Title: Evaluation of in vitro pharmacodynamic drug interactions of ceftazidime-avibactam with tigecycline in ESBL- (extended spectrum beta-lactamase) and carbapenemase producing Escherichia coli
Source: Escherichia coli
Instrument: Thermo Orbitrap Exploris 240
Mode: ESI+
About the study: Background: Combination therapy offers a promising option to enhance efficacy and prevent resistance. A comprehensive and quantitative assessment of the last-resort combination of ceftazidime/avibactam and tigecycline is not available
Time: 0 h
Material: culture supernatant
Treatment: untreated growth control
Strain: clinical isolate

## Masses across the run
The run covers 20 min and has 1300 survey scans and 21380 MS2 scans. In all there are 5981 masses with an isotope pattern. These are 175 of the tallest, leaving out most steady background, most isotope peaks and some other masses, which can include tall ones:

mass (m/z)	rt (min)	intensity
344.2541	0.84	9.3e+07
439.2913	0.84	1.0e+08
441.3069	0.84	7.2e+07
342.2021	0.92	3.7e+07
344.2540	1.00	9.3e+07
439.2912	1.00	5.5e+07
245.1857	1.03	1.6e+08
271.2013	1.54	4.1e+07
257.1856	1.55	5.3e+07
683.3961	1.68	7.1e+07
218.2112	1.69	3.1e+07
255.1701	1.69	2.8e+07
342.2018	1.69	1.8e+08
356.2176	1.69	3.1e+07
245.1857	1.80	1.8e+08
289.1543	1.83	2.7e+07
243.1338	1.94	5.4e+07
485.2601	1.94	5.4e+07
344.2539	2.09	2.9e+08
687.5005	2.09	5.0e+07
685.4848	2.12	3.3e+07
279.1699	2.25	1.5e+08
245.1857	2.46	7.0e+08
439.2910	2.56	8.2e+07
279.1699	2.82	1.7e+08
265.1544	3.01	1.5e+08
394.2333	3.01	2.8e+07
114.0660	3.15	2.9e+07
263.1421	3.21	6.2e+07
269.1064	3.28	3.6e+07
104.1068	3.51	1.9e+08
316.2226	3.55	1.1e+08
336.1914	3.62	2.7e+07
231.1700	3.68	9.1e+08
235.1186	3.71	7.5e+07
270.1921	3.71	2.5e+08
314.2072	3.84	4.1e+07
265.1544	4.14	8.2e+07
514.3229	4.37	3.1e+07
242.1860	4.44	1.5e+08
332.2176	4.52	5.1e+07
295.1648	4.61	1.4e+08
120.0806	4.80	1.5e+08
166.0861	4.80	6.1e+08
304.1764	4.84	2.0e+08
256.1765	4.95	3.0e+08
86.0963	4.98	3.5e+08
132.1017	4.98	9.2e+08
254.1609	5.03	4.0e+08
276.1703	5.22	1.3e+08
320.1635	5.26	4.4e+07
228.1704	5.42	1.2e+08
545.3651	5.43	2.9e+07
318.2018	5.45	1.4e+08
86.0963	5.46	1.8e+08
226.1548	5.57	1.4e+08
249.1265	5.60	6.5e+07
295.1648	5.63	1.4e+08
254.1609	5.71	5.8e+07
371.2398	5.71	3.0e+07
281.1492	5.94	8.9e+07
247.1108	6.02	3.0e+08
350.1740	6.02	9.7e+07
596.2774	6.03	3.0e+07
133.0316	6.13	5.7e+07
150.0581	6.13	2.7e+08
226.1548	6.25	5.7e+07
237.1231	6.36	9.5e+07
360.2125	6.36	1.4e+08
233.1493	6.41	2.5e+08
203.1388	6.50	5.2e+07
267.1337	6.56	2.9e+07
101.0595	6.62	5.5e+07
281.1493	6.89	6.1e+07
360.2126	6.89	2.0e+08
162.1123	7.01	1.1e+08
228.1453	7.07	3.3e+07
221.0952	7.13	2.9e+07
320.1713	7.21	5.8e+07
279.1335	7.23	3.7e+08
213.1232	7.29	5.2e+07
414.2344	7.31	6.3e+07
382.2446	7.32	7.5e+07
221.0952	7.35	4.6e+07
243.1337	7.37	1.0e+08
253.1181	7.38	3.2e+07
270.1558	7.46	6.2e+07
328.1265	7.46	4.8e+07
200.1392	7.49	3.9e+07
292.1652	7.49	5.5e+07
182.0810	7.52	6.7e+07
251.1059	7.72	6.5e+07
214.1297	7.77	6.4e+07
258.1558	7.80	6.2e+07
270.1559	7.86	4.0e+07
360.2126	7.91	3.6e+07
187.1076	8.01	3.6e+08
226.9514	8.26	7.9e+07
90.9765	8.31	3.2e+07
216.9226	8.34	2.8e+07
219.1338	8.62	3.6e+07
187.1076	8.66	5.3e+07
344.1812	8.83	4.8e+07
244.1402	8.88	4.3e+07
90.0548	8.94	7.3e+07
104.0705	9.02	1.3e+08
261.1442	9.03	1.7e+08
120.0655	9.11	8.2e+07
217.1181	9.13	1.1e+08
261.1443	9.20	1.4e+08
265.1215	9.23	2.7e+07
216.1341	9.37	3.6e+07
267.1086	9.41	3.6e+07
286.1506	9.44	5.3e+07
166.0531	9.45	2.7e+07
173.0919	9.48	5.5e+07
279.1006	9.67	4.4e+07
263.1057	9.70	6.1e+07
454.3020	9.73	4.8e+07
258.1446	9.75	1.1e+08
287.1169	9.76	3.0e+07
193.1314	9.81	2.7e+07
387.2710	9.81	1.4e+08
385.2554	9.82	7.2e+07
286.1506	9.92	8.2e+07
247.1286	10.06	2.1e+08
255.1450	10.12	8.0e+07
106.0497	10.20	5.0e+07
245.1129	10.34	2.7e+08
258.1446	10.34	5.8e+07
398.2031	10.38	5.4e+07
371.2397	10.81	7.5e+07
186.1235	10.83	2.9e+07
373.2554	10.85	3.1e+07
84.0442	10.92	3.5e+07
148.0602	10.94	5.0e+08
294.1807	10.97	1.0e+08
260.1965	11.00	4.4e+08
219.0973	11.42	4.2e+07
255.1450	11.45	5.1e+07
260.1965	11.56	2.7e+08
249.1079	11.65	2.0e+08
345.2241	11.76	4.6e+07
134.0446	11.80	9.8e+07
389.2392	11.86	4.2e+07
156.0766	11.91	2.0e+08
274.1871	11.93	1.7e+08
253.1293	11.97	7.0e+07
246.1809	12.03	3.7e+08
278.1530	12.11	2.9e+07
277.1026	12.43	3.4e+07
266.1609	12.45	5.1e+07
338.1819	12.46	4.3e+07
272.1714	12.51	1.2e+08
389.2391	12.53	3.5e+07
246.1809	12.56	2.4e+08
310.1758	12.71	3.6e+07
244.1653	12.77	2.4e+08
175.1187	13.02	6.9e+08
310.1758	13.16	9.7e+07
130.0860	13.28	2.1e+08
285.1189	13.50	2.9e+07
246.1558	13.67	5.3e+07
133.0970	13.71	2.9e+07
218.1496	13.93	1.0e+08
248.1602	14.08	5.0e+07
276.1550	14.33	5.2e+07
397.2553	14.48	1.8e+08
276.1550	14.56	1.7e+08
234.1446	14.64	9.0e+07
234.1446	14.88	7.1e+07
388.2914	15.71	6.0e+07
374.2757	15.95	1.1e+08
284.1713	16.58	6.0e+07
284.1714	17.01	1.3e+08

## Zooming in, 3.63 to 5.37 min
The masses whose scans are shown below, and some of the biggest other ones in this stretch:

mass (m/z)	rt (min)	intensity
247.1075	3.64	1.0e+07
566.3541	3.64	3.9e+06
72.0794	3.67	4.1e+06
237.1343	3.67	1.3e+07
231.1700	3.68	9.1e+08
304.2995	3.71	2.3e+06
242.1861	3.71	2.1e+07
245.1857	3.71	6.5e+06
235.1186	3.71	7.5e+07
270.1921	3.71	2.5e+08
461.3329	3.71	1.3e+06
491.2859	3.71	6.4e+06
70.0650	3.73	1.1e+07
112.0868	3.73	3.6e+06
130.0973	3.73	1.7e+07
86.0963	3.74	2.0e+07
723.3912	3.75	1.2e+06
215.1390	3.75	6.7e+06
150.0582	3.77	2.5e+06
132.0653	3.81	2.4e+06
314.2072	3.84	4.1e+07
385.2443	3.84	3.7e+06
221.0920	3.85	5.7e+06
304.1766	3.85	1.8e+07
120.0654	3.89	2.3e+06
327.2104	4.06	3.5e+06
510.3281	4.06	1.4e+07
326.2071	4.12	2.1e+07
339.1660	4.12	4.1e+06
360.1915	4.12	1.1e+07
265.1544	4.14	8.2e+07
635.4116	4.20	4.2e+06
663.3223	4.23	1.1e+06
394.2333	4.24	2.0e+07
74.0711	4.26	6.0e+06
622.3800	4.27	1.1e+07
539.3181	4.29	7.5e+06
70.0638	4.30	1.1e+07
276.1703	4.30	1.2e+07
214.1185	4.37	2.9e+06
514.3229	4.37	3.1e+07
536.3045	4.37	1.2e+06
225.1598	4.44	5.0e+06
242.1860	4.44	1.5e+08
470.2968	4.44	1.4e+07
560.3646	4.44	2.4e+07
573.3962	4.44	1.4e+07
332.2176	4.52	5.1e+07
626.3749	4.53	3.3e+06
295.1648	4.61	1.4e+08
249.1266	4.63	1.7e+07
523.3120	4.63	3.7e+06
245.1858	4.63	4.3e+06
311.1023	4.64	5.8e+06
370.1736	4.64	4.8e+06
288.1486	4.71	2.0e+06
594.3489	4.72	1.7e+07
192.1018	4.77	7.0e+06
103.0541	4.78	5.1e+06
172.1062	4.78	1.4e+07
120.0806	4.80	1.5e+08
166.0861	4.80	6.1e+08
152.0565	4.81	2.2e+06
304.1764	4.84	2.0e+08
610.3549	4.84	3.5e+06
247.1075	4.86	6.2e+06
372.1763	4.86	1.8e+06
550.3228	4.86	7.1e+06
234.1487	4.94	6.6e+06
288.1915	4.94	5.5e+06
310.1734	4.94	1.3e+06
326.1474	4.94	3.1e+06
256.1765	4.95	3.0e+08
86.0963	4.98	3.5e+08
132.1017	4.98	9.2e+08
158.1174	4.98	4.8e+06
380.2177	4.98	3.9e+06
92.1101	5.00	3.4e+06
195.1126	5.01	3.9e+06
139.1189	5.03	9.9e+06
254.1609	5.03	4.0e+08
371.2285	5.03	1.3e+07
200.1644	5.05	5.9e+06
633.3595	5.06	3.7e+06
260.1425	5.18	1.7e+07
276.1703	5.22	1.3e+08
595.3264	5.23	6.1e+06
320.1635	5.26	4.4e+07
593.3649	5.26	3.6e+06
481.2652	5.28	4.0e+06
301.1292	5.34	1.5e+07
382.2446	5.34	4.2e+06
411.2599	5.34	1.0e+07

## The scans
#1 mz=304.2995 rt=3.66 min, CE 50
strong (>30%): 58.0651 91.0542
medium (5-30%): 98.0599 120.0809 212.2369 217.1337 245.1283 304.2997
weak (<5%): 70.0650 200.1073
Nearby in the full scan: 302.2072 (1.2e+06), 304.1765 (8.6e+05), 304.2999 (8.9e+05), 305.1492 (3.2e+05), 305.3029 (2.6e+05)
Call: [M]+ of C21H38N: Benzododecinium, CCCCCCCCCCCC[N+](C)(C)Cc1ccccc1, or an isomer much like it.
Peaks: 304.2997 C21H38N+ precursor | 212.2369 C14H30N+ (loss of C7H8) | 120.0809 C8H10N+ (loss of C13H28) | 91.0542 C7H7+ | 58.0651 C3H8N+

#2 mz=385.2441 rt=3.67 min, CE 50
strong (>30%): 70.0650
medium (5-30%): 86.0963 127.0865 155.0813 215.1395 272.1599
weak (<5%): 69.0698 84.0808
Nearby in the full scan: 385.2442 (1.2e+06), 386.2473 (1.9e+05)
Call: C18H33N4O5+; most likely C18H32N4O5 as [M+H]+. No structure assigned.
Peaks: 272.1599 C12H22N3O4+ (loss of C6H11NO) | 215.1395 C10H19N2O3+ (loss of C8H14N2O2) | 155.0813 C7H11N2O2+ | 127.0865 C6H11N2O+ | 86.0963 C5H12N+ | 70.0650 C4H8N+
Ranked candidates for C18H32N4O5 [M+H]+: 0.12 CCC(C)C(N)C(=O)NCC(=O)N1CCCC1C(=O)NC(C(=O)O)C(C)C (in silico) | 0.88 not listed

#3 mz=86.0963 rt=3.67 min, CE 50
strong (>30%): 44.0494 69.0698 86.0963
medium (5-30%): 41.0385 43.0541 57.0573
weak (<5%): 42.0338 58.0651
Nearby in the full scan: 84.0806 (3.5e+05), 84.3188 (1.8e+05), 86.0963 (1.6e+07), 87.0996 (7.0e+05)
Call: The ion is C5H12N+. May be an in-source fragment.
Peaks: 86.0963 C5H12N+ precursor | 69.0698 C5H9+ (loss of NH3) | 58.0651 C3H8N+ (loss of C2H4) | 44.0494 C2H6N+ (loss of C3H6) | 43.0541 C3H7+ (loss of C2H5N) | 42.0338 C2H4N+ (loss of C3H8) | 41.0385 C3H5+ (loss of C2H7N)

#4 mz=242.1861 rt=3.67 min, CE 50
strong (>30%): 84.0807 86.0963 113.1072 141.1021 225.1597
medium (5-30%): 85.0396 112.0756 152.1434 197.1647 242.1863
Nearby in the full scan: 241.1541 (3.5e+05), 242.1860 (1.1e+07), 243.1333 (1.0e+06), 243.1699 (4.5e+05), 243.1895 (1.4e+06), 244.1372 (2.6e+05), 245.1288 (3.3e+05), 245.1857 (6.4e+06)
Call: C12H24N3O2+; most likely C12H23N3O2 as [M+H]+. No structure assigned.
Peaks: 242.1863 C12H24N3O2+ precursor | 225.1597 C12H21N2O2+ (loss of NH3) | 197.1647 C11H21N2O+ (loss of CH3NO) | 152.1434 C10H18N+ (loss of C2H6N2O2) | 141.1021 C7H13N2O+ (loss of C5H11NO) | 113.1072 C6H13N2+ (loss of C6H11NO2) | 112.0756 C6H10NO+ (loss of C6H14N2O) | 86.0963 C5H12N+ (loss of C7H12N2O2) | 85.0396 C3H5N2O+ (loss of C9H19NO) | 84.0807 C5H10N+ (loss of C7H14N2O2)
Ranked candidates for C12H23N3O2 [M+H]+: 0.34 3-(4-aminobutyl)-6-(2-methylpropyl)piperazine-2,5-dione, CC(C)CC1NC(=O)C(CCCCN)NC1=O | 0.12 3-(4-aminobutyl)-6-[(2S)-butan-2-yl]piperazine-2,5-dione, CCC(C)C1NC(=O)C(CCCCN)NC1=O (in silico) | 0.54 not listed

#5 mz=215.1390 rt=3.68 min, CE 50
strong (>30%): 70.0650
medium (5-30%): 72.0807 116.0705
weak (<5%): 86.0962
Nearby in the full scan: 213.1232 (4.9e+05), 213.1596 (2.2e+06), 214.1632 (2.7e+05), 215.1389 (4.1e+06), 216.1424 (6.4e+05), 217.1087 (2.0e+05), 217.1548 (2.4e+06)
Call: C10H18N2O3, seen as [M+H]+. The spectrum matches H-Pro-Val-OH, CC(C)C(NC(=O)C1CCCN1)C(=O)O (MSI level 2).
Peaks: 116.0705 C5H10NO2+ (piece *NC(C(=O)O)C(C)C) | 86.0962 C5H12N+ (loss of C5H7NO3) | 72.0807 C4H10N+ valine immonium | 70.0650 C4H8N+ pyrrolinium (proline/pyrrolidine immonium)

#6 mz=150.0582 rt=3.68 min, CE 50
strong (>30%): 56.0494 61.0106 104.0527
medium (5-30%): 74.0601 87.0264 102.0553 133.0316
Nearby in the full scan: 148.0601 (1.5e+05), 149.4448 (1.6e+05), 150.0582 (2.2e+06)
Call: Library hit: Methionine; C5H11NO2S; [M+H]+; CSCCC(N)C(=O)O.
Peaks: 133.0316 C5H9O2S+ (loss of NH3) | 104.0527 C4H10NS+ (loss of CH2O2) | 102.0553 C4H8NO2+ (loss of CH4S) | 61.0106 C2H5S+ (loss of C3H7NO2) | 56.0494 C3H6N+ (loss of C2H6O2S)

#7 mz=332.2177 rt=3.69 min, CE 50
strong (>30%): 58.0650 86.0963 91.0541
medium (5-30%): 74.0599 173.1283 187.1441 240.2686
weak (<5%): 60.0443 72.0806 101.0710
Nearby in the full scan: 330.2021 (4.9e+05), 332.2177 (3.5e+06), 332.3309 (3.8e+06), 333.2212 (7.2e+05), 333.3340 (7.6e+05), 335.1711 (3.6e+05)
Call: C15H30N3O5+; most likely C15H29N3O5 as [M+H]+. No structure assigned.
Peaks: 187.1441 C9H19N2O2+ (loss of C6H11NO3) | 173.1283 C8H17N2O2+ (loss of C7H13NO3) | 91.0541 C7H7+ | 86.0963 C5H12N+ | 74.0599 C3H8NO+ | 72.0806 C4H10N+ | 60.0443 C2H6NO+ | 58.0650 C3H8N+
Ranked candidates for C15H29N3O5 [M+H]+: 0.50 Ile-Thr-Val, CCC(C)C(N)C(=O)NC(C(=O)NC(C(=O)O)C(C)C)C(C)O | 0.08 Leu-Thr-Val, CC(C)CC(N)C(=O)NC(C(=O)NC(C(=O)O)C(C)C)C(C)O | 0.42 not listed

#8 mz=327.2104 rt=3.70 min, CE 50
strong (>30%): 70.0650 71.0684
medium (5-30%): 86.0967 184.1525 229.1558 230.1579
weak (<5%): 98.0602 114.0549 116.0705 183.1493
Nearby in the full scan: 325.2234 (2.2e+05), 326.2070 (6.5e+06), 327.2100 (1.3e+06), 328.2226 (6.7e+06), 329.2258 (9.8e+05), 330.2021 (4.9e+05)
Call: C16H28N3O4+; most likely C16H27N3O4 as [M+H]+. No structure assigned. What was isolated is the M+1 isotope of that ion.

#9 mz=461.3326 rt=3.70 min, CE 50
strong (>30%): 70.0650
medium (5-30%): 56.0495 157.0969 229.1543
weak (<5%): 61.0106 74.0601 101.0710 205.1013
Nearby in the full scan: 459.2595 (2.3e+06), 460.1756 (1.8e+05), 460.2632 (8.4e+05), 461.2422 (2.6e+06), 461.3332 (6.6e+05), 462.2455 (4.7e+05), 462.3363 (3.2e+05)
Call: Ion formula probably C22H45N4O6+. Another ion of the same compound would help confirm this. The spectrum may be mixed.
Peaks: 229.1543 C11H21N2O3+ | 157.0969 C7H13N2O2+ | 74.0601 C3H8NO+ | 70.0650 C4H8N+ | 56.0495 C3H6N+

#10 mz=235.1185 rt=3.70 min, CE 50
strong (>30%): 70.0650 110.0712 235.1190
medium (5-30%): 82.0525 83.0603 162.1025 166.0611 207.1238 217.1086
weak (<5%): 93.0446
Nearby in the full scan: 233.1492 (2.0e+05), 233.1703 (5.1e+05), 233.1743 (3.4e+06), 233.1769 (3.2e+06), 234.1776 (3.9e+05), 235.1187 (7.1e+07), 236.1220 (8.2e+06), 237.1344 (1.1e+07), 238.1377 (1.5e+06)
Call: Neutral formula C11H14N4O2 ([M+H]+); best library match Cyclo(his-pro), SMILES N1C(=O)C2CCCN2C(=O)C1Cc1cnc[nH]1.
Peaks: 235.1190 C11H15N4O2+ precursor | 217.1086 C11H13N4O+ (loss of H2O) | 207.1238 C10H15N4O+ (loss of CO) | 166.0611 C7H8N3O2+ (loss of C4H7N) | 162.1025 C9H12N3+ (loss of C2H3NO2) | 110.0712 C5H8N3+ (loss of C6H7NO2) | 93.0446 C5H5N2+ (loss of C6H10N2O2) | 83.0603 C4H7N2+ (loss of C7H8N2O2) | 70.0650 C4H8N+ (loss of C7H7N3O2)

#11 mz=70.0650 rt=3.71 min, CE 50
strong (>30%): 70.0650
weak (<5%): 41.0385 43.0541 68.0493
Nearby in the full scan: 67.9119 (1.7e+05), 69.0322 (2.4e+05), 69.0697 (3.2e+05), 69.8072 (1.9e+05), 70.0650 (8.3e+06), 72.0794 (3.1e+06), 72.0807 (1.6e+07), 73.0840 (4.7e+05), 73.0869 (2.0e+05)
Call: The ion is C4H8N+.
Peaks: 70.0650 C4H8N+ precursor | 43.0541 C3H7+ (loss of HCN) | 41.0385 C3H5+ (loss of CH3N)

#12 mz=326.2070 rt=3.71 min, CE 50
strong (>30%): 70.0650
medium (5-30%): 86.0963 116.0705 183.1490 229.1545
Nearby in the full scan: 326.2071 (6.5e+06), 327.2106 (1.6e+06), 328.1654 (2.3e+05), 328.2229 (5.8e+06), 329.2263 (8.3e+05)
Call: C16H28N3O4+; most likely C16H27N3O4 as [M+H]+. No structure assigned.
Peaks: 229.1545 C11H21N2O3+ (loss of C5H7NO) | 183.1490 C10H19N2O+ (loss of C6H9NO3) | 116.0705 C5H10NO2+ | 86.0963 C5H12N+ | 70.0650 C4H8N+
Ranked candidates for C16H27N3O4 [M+H]+: 0.16 Pro-Ile-Pro, CCC(C)C(NC(=O)C1CCCN1)C(=O)N1CCCC1C(=O)O | 0.08 Ile-Pro-Pro, CCC(C)C(N)C(=O)N1CCCC1C(=O)N1CCCC1C(=O)O | 0.07 Pro-Leu-Pro, CC(C)CC(NC(=O)C1CCCN1)C(=O)N1CCCC1C(=O)O | 0.69 not listed

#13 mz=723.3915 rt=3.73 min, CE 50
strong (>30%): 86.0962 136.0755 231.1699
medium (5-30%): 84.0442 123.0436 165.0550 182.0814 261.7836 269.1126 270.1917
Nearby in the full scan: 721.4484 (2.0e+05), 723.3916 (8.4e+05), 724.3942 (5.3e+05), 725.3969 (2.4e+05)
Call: Small ions: 136.0755 C8H10NO+, 123.0436 C7H7O2+, 86.0962 C5H12N+, 84.0442 C4H6NO+. Commonly read as 136.0755 (tyrosine immonium), 86.0962 (leucine or isoleucine immonium), though other structures fit.

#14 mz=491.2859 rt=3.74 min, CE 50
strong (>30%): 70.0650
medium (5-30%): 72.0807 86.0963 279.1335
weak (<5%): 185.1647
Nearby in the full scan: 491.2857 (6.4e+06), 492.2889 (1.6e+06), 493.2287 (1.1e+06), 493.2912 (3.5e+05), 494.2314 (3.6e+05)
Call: C25H39N4O6+; most likely C25H38N4O6 as [M+H]+. No structure assigned.
Peaks: 279.1335 C14H19N2O4+ | 86.0963 C5H12N+ | 72.0807 C4H10N+ | 70.0650 C4H8N+
Ranked candidates for C25H38N4O6 [M+H]+: 0.07 CC(C)CC(NC(=O)C(N)C(C)C)C(=O)N1CCCC1C(=O)NC(Cc1ccc(O)cc1)C(=O)O (in silico) | 0.05 CCC(C)C(NC(=O)C(N)C(C)C)C(=O)N1CCCC1C(=O)NC(Cc1ccc(O)cc1)C(=O)O (in silico) | 0.88 not listed

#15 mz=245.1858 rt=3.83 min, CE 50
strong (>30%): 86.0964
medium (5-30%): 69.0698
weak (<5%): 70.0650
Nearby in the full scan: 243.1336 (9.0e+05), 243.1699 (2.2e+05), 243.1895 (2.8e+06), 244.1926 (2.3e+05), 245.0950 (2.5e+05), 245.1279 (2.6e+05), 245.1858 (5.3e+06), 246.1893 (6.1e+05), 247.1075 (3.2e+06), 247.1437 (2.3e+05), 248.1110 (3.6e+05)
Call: Tentatively H-Leu-Ile-OH, CCC(C)C(NC(=O)C(N)CC(C)C)C(=O)O or a related isomer (C12H24N2O3, [M+H]+).
Peaks: 86.0964 C5H12N+ (loss of C7H13NO3) | 70.0650 C4H8N+ (loss of C8H17NO3) | 69.0698 C5H9+ (loss of C7H16N2O3)

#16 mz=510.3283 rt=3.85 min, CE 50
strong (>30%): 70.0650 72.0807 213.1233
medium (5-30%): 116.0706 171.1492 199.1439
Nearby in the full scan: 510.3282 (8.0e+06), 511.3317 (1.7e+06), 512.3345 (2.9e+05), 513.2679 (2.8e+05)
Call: Tentatively CC(C)C(N)C(=O)NC(C(=O)NC(C(=O)N1CCCC1C(=O)N1CCCC1C(=O)O)C(C)C)C(C)C or a related isomer (C25H43N5O6, [M+H]+).
Peaks: 213.1233 C10H17N2O3+ | 199.1439 C10H19N2O2+ | 171.1492 C9H19N2O+ | 116.0706 C5H10NO2+ | 72.0807 C4H10N+ | 70.0650 C4H8N+
Ranked candidates for C25H43N5O6 [M+H]+: 0.47 CC(C)C(N)C(=O)NC(C(=O)NC(C(=O)N1CCCC1C(=O)N1CCCC1C(=O)O)C(C)C)C(C)C | 0.53 not listed

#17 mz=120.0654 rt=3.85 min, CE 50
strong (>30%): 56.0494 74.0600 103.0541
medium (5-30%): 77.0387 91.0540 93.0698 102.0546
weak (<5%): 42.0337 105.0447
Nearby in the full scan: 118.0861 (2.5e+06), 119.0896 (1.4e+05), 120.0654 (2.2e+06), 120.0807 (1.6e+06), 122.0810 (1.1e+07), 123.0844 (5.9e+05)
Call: The ion is C4H10NO3+.

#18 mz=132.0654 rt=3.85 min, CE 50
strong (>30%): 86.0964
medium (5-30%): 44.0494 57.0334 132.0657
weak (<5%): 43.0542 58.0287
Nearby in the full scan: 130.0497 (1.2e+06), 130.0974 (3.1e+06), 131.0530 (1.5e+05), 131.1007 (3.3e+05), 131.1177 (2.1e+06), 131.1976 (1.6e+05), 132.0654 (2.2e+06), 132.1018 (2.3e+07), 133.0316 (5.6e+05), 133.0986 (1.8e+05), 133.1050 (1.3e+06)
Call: The ion is C5H10NO3+. Much of the strong signal is not assigned to this ion. The spectrum may be mixed.

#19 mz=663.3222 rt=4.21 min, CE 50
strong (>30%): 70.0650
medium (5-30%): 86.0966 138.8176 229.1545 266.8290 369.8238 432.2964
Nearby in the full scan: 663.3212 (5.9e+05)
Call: Small ions: 86.0966 C5H12N+, 70.0650 C4H8N+. Commonly read as 70.0650 (proline immonium), though other structures fit.

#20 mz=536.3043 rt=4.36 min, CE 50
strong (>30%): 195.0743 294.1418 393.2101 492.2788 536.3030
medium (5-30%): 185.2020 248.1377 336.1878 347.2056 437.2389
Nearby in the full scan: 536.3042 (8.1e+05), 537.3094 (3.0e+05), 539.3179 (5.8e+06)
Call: C24H43N5NaO7+; most likely C24H43N5O7 as [M+Na]+. No structure assigned. Class: Polypeptides.
Peaks: 536.3030 C24H43N5NaO7+ precursor | 492.2788 C22H39N5NaO6+ (loss of C2H4O) | 437.2389 C21H33N4O6+ | 393.2101 C17H30N4NaO5+ (loss of C7H13NO2) | 336.1878 C12H26N5O6+ | 294.1418 C12H21N3NaO4+ | 195.0743 C7H12N2NaO3+ | 185.2020 C11H25N2+
Ranked candidates for C24H43N5O7 [M+Na]+: 0.08 CC(C)C(N)C(=O)N1CCCC1C(=O)NC(C(=O)NC(C(=O)NC(C(=O)O)C(C)C)C(C)C)C(C)O (in silico) | 0.08 CC(C)C(NC(=O)C(NC(=O)C(NC(=O)C(NC(=O)C1CCCN1)C(C)O)C(C)C)C(C)C)C(=O)O (in silico) | 0.84 not listed

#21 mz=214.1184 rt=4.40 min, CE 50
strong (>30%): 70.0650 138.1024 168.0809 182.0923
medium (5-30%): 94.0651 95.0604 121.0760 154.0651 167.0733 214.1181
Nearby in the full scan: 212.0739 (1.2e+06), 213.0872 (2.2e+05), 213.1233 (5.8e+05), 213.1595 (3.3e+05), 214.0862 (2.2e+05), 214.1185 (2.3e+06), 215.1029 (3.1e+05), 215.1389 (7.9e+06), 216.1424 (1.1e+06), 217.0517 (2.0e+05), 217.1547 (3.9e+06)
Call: C9H16N3O3+; most likely C9H15N3O3 as [M+H]+. No structure assigned.
Peaks: 214.1181 C9H16N3O3+ precursor | 182.0923 C8H12N3O2+ (loss of CH4O) | 138.1024 C7H12N3+ (loss of C2H4O3) | 121.0760 C7H9N2+ (loss of C2H7NO3) | 95.0604 C5H7N2+ (loss of C4H9NO3) | 94.0651 C6H8N+ (loss of C3H8N2O3) | 70.0650 C4H8N+ (loss of C5H8N2O3)

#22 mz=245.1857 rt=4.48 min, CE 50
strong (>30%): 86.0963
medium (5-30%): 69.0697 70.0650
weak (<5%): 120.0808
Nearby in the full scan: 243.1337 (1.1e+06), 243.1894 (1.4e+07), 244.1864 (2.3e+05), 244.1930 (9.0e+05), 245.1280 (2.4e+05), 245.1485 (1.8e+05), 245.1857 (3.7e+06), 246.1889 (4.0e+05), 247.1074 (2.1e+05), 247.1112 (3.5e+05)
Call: Tentatively H-Leu-Ile-OH, CCC(C)C(NC(=O)C(N)CC(C)C)C(=O)O or a related isomer (C12H24N2O3, [M+H]+). Class: Carboxylic acids and derivatives.
Peaks: 86.0963 C5H12N+ (loss of C7H13NO3) | 70.0650 C4H8N+ (loss of C8H17NO3) | 69.0697 C5H9+ (loss of C7H16N2O3)

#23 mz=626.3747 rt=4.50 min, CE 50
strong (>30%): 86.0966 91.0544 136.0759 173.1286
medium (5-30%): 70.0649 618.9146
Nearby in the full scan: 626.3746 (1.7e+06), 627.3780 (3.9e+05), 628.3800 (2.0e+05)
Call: Small ions: 173.1286 C8H17N2O2+, 136.0759 C8H10NO+, 91.0544 C7H7+, 86.0966 C5H12N+, 70.0649 C4H8N+. Commonly read as 136.0759 (tyrosine immonium), 91.0544 (benzyl or tropylium), 86.0966 (leucine or isoleucine immonium), though other structures fit. Ranked ion formulas (unconfirmed): C30H52N5O9+, score 0.08.

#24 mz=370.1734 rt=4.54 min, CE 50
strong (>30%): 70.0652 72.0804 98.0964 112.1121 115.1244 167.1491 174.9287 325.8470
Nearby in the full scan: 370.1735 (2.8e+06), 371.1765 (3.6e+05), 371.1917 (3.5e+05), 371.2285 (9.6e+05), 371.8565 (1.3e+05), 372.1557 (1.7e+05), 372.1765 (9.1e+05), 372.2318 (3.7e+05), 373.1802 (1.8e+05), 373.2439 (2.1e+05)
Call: C15H29KN3O5+; most likely C15H29N3O5 as [M+K]+. No structure assigned. Another ion of the same compound would help confirm this.
Peaks: 112.1121 C7H14N+ | 98.0964 C6H12N+ | 72.0804 C4H10N+ | 70.0652 C4H8N+

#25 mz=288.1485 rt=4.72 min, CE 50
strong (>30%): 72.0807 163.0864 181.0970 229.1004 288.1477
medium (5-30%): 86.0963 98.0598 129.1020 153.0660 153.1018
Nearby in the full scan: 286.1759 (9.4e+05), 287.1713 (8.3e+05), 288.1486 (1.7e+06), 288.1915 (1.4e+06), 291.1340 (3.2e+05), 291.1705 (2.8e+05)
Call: C11H22N5O2S+; most likely C11H21N5O2S as [M+H]+. No structure assigned.
Peaks: 288.1477 C11H22N5O2S+ precursor | 229.1004 C10H17N2O2S+ (loss of CH5N3) | 181.0970 C9H13N2O2+ (loss of C2H9N3S) | 163.0864 C9H11N2O+ | 153.1018 C8H13N2O+ (loss of C3H9N3OS) | 153.0660 C7H9N2O2+ (loss of C4H13N3S) | 129.1020 C6H13N2O+ (loss of C5H9N3OS) | 98.0598 C5H8NO+ (loss of C6H14N4OS) | 86.0963 C5H12N+ | 72.0807 C4H10N+
Ranked candidates for C11H21N5O2S [M+H]+: 0.22 CSCCC1NC(=O)C(CCCNC(=N)N)NC1=O (in silico) | 0.78 not listed

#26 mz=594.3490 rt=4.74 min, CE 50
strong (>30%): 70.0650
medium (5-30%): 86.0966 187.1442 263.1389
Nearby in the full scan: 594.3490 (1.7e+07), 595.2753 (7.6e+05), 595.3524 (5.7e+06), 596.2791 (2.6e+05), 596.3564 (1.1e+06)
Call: Ion formula probably C29H48N5O8+.
Peaks: 263.1389 C14H19N2O3+ | 187.1442 C9H19N2O2+ | 86.0966 C5H12N+ | 70.0650 C4H8N+

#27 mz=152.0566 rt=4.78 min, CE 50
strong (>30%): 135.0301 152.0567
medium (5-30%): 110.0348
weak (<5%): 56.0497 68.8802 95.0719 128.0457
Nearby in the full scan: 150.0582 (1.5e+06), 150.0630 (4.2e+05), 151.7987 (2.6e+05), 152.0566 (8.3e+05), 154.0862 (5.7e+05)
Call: The ion is C5H6N5O+.
Peaks: 152.0567 C5H6N5O+ precursor | 135.0301 C5H3N4O+ (loss of NH3) | 110.0348 C4H4N3O+ (loss of CH2N2) | 56.0497 C3H6N+ (loss of C2N4O)

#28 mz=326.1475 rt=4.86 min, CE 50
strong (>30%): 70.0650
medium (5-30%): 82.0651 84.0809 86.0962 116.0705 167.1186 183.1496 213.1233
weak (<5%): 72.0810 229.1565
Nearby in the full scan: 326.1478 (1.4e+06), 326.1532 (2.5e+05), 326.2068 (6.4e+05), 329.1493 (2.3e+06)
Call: C13H25KN3O4+; most likely C13H25N3O4 as [M+K]+. No structure assigned. Another ion of the same compound would help confirm this.
Peaks: 213.1233 C10H17N2O3+ (loss of C3H8KNO) | 183.1496 C10H19N2O+ (loss of C3H6KNO3) | 116.0705 C5H10NO2+ | 86.0962 C5H12N+ | 84.0809 C5H10N+ | 82.0651 C5H8N+ | 72.0810 C4H10N+ | 70.0650 C4H8N+

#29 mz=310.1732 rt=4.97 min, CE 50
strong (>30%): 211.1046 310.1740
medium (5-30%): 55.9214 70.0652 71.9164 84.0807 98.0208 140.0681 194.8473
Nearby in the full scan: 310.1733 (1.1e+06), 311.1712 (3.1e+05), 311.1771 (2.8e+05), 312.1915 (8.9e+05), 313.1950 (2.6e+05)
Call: Comes out with scan 28, and the two masses fit one molecule, C13H25N3O4, as [M+K]+ there and [M+Na]+ here. The ion is then C13H25N3NaO4+.
Peaks: 310.1740 C13H25N3NaO4+ precursor | 211.1046 C8H16N2NaO3+ (loss of C5H9NO) | 140.0681 C5H11NNaO2+ (loss of C8H14N2O2) | 98.0208 C2H5NNaO2+ | 84.0807 C5H10N+ | 70.0652 C4H8N+

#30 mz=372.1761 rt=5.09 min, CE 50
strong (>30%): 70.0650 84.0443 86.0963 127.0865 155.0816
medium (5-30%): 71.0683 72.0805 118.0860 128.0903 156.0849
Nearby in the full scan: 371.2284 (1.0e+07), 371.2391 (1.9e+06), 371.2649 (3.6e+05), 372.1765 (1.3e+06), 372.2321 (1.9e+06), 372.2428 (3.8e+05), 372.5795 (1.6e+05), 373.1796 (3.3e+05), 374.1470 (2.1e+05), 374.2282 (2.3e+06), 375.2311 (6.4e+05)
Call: The ion is C16H26N3O7+.
Peaks: 155.0816 C7H11N2O2+ | 127.0865 C6H11N2O+ | 118.0860 C5H12NO2+ | 86.0963 C5H12N+ | 84.0443 C4H6NO+ | 72.0805 C4H10N+ | 70.0650 C4H8N+

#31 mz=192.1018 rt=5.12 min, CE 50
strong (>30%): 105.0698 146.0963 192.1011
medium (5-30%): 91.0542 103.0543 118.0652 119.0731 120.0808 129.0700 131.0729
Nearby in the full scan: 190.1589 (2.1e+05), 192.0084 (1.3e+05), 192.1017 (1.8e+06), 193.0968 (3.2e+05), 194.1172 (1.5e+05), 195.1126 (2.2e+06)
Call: The ion is C11H14NO2+.
Peaks: 192.1011 C11H14NO2+ precursor | 146.0963 C10H12N+ (loss of CH2O2) | 129.0700 C10H9+ (loss of CH5NO2) | 120.0808 C8H10N+ (loss of C3H4O2) | 119.0731 C8H9N+• | 118.0652 C8H8N+ (loss of C3H6O2) | 105.0698 C8H9+ (loss of C3H5NO2) | 103.0543 C8H7+ (loss of C3H7NO2) | 91.0542 C7H7+ (loss of C4H7NO2)

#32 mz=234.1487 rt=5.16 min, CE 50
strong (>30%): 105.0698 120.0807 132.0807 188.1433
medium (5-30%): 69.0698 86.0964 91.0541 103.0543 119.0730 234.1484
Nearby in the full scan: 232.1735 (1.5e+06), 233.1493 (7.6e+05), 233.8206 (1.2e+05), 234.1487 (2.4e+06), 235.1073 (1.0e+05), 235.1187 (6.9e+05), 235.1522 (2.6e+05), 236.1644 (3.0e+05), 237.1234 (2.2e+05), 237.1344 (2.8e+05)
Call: The ion is C14H20NO2+.
Peaks: 234.1484 C14H20NO2+ precursor | 188.1433 C13H18N+ (loss of CH2O2) | 132.0807 C9H10N+ (loss of C5H10O2) | 120.0807 C8H10N+ (loss of C6H10O2) | 119.0730 C8H9N+• | 105.0698 C8H9+ (loss of C6H11NO2) | 103.0543 C8H7+ (loss of C6H13NO2) | 91.0541 C7H7+ (loss of C7H13NO2) | 86.0964 C5H12N+ (loss of C9H8O2) | 69.0698 C5H9+ (loss of C9H11NO2)

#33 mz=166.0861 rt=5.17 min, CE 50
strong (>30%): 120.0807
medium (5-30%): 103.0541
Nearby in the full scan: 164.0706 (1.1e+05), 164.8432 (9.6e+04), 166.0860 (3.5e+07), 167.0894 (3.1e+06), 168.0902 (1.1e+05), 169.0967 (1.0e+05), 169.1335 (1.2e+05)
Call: C9H11NO2, seen as [M+H]+. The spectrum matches Phenylalanine, NC(Cc1ccccc1)C(=O)O (MSI level 2).
Peaks: 120.0807 C8H10N+ (loss of CH2O2) | 103.0541 C8H7+ (loss of CH5NO2)

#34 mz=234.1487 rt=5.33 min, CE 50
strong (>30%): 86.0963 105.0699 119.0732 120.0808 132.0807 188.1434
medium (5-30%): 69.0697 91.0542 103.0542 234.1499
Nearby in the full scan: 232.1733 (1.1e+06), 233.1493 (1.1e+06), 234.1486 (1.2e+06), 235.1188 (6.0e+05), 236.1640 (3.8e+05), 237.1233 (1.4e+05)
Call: The ion is C14H20NO2+.
Peaks: 234.1499 C14H20NO2+ precursor | 188.1434 C13H18N+ (loss of CH2O2) | 132.0807 C9H10N+ (loss of C5H10O2) | 120.0808 C8H10N+ (loss of C6H10O2) | 119.0732 C8H9N+• | 105.0699 C8H9+ (loss of C6H11NO2) | 103.0542 C8H7+ (loss of C6H13NO2) | 91.0542 C7H7+ (loss of C7H13NO2) | 86.0963 C5H12N+ (loss of C9H8O2) | 69.0697 C5H9+ (loss of C9H11NO2)

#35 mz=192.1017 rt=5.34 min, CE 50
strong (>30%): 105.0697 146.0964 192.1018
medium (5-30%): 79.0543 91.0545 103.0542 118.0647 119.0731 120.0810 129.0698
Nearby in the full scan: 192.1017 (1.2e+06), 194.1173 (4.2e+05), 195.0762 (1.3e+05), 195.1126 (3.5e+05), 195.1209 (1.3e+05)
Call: The ion is C11H14NO2+.
Peaks: 192.1018 C11H14NO2+ precursor | 146.0964 C10H12N+ (loss of CH2O2) | 129.0698 C10H9+ (loss of CH5NO2) | 120.0810 C8H10N+ (loss of C3H4O2) | 119.0731 C8H9N+• | 118.0647 C8H8N+ (loss of C3H6O2) | 105.0697 C8H9+ (loss of C3H5NO2) | 103.0542 C8H7+ (loss of C3H7NO2) | 91.0545 C7H7+ (loss of C4H7NO2) | 79.0543 C6H7+ (loss of C5H7NO2)

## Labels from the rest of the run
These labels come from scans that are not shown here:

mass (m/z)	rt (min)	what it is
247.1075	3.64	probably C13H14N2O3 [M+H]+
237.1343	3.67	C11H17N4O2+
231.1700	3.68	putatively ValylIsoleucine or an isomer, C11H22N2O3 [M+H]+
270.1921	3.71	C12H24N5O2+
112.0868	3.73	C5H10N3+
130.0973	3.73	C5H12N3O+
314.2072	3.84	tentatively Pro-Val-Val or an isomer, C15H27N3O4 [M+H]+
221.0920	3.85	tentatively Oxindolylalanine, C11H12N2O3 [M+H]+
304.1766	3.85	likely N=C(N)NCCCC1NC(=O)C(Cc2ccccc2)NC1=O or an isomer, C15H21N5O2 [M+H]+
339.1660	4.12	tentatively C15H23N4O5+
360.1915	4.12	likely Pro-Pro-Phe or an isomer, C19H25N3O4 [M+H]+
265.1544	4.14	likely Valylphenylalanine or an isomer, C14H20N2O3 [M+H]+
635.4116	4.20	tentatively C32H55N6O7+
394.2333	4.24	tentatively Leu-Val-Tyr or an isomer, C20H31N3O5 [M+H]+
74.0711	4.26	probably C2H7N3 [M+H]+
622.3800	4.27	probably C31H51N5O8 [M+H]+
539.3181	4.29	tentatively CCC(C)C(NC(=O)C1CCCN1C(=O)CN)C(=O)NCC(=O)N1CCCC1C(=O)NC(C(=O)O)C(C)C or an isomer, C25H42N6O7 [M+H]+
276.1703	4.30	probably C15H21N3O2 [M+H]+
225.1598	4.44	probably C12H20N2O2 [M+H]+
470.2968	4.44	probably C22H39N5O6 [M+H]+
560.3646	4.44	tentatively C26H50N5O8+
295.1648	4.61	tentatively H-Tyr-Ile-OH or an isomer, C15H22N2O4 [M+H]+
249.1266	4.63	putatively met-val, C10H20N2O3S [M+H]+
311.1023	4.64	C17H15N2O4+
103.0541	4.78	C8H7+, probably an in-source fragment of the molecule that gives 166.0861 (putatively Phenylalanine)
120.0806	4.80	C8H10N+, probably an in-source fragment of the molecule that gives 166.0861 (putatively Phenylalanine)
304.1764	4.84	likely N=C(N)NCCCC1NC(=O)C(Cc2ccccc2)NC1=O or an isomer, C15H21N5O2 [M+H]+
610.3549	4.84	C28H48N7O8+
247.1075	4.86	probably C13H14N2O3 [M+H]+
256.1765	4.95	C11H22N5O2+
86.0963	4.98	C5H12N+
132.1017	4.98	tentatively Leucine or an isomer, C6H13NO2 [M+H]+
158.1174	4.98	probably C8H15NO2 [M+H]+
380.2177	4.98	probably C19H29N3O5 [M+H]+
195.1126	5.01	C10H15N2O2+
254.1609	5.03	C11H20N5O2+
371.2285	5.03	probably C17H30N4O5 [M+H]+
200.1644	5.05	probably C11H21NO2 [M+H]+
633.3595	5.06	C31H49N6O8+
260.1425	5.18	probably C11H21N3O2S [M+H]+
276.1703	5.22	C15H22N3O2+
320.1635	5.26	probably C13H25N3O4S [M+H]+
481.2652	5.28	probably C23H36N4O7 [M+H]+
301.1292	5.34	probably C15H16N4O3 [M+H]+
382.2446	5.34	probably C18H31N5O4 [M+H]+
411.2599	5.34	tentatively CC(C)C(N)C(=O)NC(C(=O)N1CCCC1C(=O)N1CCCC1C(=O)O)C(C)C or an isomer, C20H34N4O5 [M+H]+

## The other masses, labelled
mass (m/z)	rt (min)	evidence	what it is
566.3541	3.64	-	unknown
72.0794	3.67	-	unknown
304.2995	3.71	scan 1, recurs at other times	Benzododecinium or an isomer, C21H38N [M]+, usually a lab contaminant (perhaps background, or a peak's tail)
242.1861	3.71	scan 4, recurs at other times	probably C12H23N3O2 [M+H]+ (perhaps background, or a peak's tail)
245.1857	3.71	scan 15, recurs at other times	tentatively H-Leu-Ile-OH or an isomer, C12H24N2O3 [M+H]+ (perhaps background, or a peak's tail)
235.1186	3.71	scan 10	putatively Cyclo(his-pro), C11H14N4O2 [M+H]+
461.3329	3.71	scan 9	tentatively C22H45N4O6+ (the spectrum may be mixed)
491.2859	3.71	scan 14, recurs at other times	probably C25H38N4O6 [M+H]+ (perhaps background, or a peak's tail)
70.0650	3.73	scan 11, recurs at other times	C4H8N+ (perhaps background, or a peak's tail)
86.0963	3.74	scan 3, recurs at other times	C5H12N+ (perhaps background, or a peak's tail)
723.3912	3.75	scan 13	unknown
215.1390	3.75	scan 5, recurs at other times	putatively H-Pro-Val-OH, C10H18N2O3 [M+H]+ (perhaps background, or a peak's tail)
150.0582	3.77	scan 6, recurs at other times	putatively Methionine, C5H11NO2S [M+H]+ (perhaps background, or a peak's tail)
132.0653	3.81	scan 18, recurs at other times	probably C5H10NO3+ (the spectrum may be mixed) (perhaps background, or a peak's tail)
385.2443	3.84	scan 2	probably C18H32N4O5 [M+H]+
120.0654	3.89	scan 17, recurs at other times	probably C4H10NO3+ (perhaps background, or a peak's tail)
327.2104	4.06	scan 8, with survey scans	probably an isotope peak of 326.2071
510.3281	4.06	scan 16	tentatively CC(C)C(N)C(=O)NC(C(=O)NC(C(=O)N1CCCC1C(=O)N1CCCC1C(=O)O)C(C)C)C(C)C or an isomer, C25H43N5O6 [M+H]+
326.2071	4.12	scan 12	probably C16H27N3O4 [M+H]+
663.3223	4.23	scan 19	unknown
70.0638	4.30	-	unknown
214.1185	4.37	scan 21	probably C9H15N3O3 [M+H]+
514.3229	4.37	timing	probably [M+H]+ of the molecule that gives 536.3045 (C24H43N5O7)
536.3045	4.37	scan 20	probably C24H43N5O7 [M+Na]+
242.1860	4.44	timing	probably [M+NH4]+ of the molecule that gives 225.1598 (C12H20N2O2)
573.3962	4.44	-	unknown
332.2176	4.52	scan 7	probably C15H29N3O5 [M+H]+
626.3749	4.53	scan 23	unknown
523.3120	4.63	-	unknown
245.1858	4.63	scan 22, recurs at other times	tentatively H-Leu-Ile-OH or an isomer, C12H24N2O3 [M+H]+ (perhaps background, or a peak's tail)
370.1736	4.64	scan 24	probably C15H29N3O5 [M+K]+
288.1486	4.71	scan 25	probably C11H21N5O2S [M+H]+
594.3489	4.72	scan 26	tentatively C29H48N5O8+
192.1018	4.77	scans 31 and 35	C11H14NO2+
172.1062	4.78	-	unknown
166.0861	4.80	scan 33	putatively Phenylalanine, C9H11NO2 [M+H]+
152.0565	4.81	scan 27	C5H6N5O+
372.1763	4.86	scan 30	C16H26N3O7+
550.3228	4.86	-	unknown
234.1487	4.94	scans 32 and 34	C14H20NO2+
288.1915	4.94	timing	probably [M+H]+ of the molecule that gives 326.1474 (C13H25N3O4)
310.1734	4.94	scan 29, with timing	probably [M+Na]+ of the molecule that gives 326.1474 (C13H25N3O4)
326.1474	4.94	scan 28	probably C13H25N3O4 [M+K]+
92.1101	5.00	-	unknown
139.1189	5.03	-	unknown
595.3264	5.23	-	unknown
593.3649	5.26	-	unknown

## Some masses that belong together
- At 4.37 min, 2 masses probably come from one molecule, C24H43N5O7: 536.3045 [M+Na]+ and 514.3229 [M+H]+.
- At 4.44 min, 2 masses probably come from one molecule, C12H20N2O2: 225.1598 [M+H]+ and 242.1860 [M+NH4]+.
- At 4.80 min, 3 masses probably come from one molecule, putatively Phenylalanine (C9H11NO2): 166.0861 [M+H]+, 103.0541 fragment and 120.0806 fragment.
- At 4.94 min, 3 masses probably come from one molecule, C13H25N3O4: 326.1474 [M+K]+, 288.1915 [M+H]+ and 310.1734 [M+Na]+.